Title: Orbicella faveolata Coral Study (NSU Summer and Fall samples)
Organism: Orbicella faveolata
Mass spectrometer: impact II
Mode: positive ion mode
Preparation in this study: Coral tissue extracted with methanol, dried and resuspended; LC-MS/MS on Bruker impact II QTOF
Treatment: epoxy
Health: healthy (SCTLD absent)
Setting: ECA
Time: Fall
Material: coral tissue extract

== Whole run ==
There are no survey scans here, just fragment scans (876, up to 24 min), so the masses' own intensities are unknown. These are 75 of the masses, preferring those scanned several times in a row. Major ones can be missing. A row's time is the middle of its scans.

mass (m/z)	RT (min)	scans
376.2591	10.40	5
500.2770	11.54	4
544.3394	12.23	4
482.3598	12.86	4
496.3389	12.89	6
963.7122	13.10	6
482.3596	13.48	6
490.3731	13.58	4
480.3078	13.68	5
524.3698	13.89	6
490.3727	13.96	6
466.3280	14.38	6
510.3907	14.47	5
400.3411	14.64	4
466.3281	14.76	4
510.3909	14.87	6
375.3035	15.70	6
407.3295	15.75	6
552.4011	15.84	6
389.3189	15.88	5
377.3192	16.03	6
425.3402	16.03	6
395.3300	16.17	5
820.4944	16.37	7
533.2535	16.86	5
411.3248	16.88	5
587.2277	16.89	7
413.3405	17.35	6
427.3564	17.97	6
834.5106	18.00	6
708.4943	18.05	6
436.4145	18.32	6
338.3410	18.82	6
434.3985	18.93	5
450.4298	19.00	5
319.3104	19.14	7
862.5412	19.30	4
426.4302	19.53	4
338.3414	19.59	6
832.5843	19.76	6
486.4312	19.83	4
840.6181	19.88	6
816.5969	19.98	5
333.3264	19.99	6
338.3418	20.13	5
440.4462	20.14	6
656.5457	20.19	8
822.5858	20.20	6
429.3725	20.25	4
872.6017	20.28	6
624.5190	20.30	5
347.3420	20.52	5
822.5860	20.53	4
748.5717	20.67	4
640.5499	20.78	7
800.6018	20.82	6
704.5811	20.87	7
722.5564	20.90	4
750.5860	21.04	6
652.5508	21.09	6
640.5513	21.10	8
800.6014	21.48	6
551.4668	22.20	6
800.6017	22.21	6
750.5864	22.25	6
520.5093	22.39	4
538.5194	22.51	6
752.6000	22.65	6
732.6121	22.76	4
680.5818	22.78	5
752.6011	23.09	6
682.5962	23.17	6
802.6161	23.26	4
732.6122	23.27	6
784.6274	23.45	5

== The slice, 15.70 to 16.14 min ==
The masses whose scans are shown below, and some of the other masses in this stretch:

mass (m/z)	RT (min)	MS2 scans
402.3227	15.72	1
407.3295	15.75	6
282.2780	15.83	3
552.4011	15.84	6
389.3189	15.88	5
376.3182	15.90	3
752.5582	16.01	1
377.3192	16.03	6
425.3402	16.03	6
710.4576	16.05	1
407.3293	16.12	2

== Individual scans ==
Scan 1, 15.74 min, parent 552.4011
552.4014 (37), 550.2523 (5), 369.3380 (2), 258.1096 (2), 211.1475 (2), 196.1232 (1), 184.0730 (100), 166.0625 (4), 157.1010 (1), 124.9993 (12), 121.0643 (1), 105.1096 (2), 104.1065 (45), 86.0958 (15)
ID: Lipid: LPC 20:0 (C28H58NO7P, [M+H]+).
Peak assignments: 552.4014 precursor; 184.0730 C5H15NO4P+; 166.0625 C5H13NO3P+; 124.9993 C2H6O4P+; 104.1065 C5H14NO+; 86.0958 C5H12N+

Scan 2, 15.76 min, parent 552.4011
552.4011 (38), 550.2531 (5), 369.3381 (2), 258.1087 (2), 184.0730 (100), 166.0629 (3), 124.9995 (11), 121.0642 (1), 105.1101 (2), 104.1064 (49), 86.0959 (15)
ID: lysophosphatidylcholine; LPC 20:0; C28H58NO7P; [M+H]+.
Peak assignments: 552.4011 precursor; 184.0730 C5H15NO4P+; 124.9995 C2H6O4P+; 104.1064 C5H14NO+; 86.0959 C5H12N+

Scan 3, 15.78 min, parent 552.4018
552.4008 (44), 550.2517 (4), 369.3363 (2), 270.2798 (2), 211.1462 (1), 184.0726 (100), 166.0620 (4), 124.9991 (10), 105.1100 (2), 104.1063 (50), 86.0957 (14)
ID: Fragments are those of a lysophosphatidylcholine. Mass fits LPC 20:0, C28H58NO7P, as [M+H]+. The spectrum gives chain length, not branching or attachment site.
Peak assignments: 552.4008 precursor; 184.0726 C5H15NO4P+; 166.0620 C5H13NO3P+; 124.9991 C2H6O4P+; 104.1063 C5H14NO+; 86.0957 C5H12N+

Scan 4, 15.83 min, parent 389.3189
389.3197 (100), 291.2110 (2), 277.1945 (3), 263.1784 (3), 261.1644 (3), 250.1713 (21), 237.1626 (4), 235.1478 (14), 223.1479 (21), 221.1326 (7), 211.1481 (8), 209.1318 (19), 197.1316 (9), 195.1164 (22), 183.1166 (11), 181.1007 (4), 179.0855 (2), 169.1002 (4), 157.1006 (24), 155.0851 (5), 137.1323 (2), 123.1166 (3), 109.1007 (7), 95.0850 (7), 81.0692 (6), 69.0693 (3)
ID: Ion formula probably C29H41+. May be an in-source fragment. Confidence 0.64.
Peak assignments: 389.3197 precursor; 291.2110 C22H27+ (loss of C7H14); 277.1945 C21H25+; 263.1784 C20H23+; 250.1713 C19H22+•; 237.1626 C18H21+; 235.1478 C18H19+; 223.1479 C17H19+; 221.1326 C17H17+; 211.1481 C16H19+; 209.1318 C16H17+; 197.1316 C15H17+; 195.1164 C15H15+; 183.1166 C14H15+; 181.1007 C14H13+; 179.0855 C14H11+; 169.1002 C13H13+; 157.1006 C12H13+; 155.0851 C12H11+; 137.1323 C10H17+; 123.1166 C9H15+; 109.1007 C8H13+; 95.0850 C7H11+; 81.0692 C6H9+; 69.0693 C5H9+

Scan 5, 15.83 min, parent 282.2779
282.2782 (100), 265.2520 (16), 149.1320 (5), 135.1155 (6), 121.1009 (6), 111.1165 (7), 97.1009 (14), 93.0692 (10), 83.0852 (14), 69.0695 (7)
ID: The ion is C18H36NO+. Confidence 0.98.
Peak assignments: 282.2782 precursor; 265.2520 C18H33O+ (loss of NH3); 149.1320 C11H17+; 135.1155 C10H15+; 121.1009 C9H13+; 111.1165 C8H15+; 97.1009 C7H13+; 93.0692 C7H9+; 83.0852 C6H11+; 69.0695 C5H9+

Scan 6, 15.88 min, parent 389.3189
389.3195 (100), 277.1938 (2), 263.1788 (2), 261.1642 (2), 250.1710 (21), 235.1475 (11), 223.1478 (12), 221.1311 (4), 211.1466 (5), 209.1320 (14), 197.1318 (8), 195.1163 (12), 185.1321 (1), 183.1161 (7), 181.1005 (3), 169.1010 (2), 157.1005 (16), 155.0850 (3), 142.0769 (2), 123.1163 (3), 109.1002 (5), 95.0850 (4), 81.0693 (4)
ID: Ion formula probably C29H41+. Another ion of the same compound would help confirm this. Confidence 0.75.
Peak assignments: 389.3195 precursor; 277.1938 C21H25+; 263.1788 C20H23+; 250.1710 C19H22+•; 235.1475 C18H19+; 223.1478 C17H19+; 221.1311 C17H17+; 209.1320 C16H17+; 197.1318 C15H17+; 195.1163 C15H15+; 185.1321 C14H17+; 183.1161 C14H15+; 181.1005 C14H13+; 169.1010 C13H13+; 157.1005 C12H13+; 155.0850 C12H11+; 123.1163 C9H15+; 109.1002 C8H13+; 95.0850 C7H11+; 81.0693 C6H9+

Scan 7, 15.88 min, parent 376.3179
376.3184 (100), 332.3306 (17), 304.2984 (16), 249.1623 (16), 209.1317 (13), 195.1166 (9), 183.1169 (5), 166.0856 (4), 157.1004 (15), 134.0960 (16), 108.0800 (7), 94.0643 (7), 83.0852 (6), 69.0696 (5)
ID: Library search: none. No confident formula. Small ions: 157.1004 C12H13+, 134.0960 C9H12N+, 108.0800 C7H10N+, 83.0852 C6H11+, 69.0696 C5H9+.

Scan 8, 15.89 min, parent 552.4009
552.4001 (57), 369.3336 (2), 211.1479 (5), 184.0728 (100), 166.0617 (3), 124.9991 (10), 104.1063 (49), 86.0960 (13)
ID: LPC 20:0, C28H58NO7P, [M+H]+; lysophosphatidylcholine by its class-specific fragments.
Peak assignments: 552.4001 precursor; 211.1479 C16H19+; 184.0728 C5H15NO4P+; 124.9991 C2H6O4P+; 104.1063 C5H14NO+; 86.0960 C5H12N+

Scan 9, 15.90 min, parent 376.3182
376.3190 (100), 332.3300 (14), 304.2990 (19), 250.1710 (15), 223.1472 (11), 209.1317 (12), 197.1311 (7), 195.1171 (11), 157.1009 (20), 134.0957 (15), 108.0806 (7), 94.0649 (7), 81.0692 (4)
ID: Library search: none. No confident formula. Small ions: 157.1009 C12H13+, 134.0957 C9H12N+, 108.0806 C7H10N+, 94.0649 C6H8N+, 81.0692 C6H9+.

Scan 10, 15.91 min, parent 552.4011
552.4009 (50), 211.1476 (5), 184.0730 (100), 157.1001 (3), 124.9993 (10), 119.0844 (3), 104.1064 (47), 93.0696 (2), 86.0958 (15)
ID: Fragments are those of a lysophosphatidylcholine. Mass fits LPC 20:0, C28H58NO7P, as [M+H]+.
Peak assignments: 552.4009 precursor; 211.1476 C16H19+; 184.0730 C5H15NO4P+; 124.9993 C2H6O4P+; 104.1064 C5H14NO+; 86.0958 C5H12N+

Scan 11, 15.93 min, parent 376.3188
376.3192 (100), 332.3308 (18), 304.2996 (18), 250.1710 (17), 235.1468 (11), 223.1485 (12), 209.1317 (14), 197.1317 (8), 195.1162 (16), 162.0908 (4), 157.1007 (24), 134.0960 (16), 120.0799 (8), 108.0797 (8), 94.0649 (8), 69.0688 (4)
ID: The ion is C24H42NO2+. A better scan would help confirm this. Confidence 0.91.
Peak assignments: 376.3192 precursor; 332.3308 C23H42N+ (loss of CO2); 304.2996 C21H38N+ (loss of C3H4O2); 197.1317 C15H17+; 195.1162 C15H15+; 162.0908 C10H12NO+; 157.1007 C12H13+; 134.0960 C9H12N+; 120.0799 C8H10N+; 108.0797 C7H10N+; 94.0649 C6H8N+; 69.0688 C5H9+

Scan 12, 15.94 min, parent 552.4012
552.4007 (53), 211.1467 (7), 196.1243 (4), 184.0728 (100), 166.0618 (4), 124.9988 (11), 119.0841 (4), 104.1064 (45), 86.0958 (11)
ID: lysophosphatidylcholine; LPC 20:0; C28H58NO7P; [M+H]+.
Peak assignments: 552.4007 precursor; 211.1467 C16H19+; 184.0728 C5H15NO4P+; 166.0618 C5H13NO3P+; 124.9988 C2H6O4P+; 104.1064 C5H14NO+; 86.0958 C5H12N+

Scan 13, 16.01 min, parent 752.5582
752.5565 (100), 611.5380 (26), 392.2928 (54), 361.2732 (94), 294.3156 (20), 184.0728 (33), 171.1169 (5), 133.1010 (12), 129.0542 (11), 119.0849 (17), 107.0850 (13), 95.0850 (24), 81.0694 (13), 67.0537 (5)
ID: The ion is C43H79NO7P+. Confidence 1.00. Class: Glycerophospholipids.
Peak assignments: 752.5565 precursor; 611.5380 C41H71O3+; 392.2928 C27H38NO+; 361.2732 C23H37O3+; 294.3156 C20H40N+; 184.0728 C5H15NO4P+; 171.1169 C13H15+; 133.1010 C10H13+; 129.0542 C6H9O3+; 119.0849 C9H11+; 107.0850 C8H11+; 95.0850 C7H11+; 81.0694 C6H9+; 67.0537 C5H7+

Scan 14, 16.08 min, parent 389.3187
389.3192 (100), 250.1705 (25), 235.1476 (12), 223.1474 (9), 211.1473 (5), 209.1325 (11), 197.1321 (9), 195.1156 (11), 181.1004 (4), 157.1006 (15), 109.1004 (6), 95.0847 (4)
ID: Ion formula probably C29H41+. May be an in-source fragment. Confidence 0.88.
Peak assignments: 389.3192 precursor; 250.1705 C19H22+•; 235.1476 C18H19+; 223.1474 C17H19+; 211.1473 C16H19+; 209.1325 C16H17+; 197.1321 C15H17+; 195.1156 C15H15+; 181.1004 C14H13+; 157.1006 C12H13+; 109.1004 C8H13+; 95.0847 C7H11+

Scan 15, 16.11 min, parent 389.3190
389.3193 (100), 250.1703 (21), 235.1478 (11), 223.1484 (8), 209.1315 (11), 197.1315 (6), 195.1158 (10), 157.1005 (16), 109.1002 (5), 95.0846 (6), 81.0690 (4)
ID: Ion formula probably C29H41+. May be an in-source fragment. Confidence 0.89.
Peak assignments: 389.3193 precursor; 250.1703 C19H22+•; 235.1478 C18H19+; 223.1484 C17H19+; 209.1315 C16H17+; 197.1315 C15H17+; 195.1158 C15H15+; 157.1005 C12H13+; 109.1002 C8H13+; 95.0846 C7H11+; 81.0690 C6H9+

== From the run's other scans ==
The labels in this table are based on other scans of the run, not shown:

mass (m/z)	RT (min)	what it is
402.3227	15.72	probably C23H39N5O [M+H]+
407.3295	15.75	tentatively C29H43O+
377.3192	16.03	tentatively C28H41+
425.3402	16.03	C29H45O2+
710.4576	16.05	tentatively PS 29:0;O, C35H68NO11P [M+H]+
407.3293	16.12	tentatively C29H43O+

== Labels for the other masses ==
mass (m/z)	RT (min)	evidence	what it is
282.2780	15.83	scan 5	C18H36NO+
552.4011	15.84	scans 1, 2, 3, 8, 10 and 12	LPC 20:0, C28H58NO7P [M+H]+
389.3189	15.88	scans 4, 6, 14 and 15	tentatively C29H41+
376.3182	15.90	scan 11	probably C24H42NO2+
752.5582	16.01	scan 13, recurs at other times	C43H79NO7P+ (perhaps background, or a peak's tail)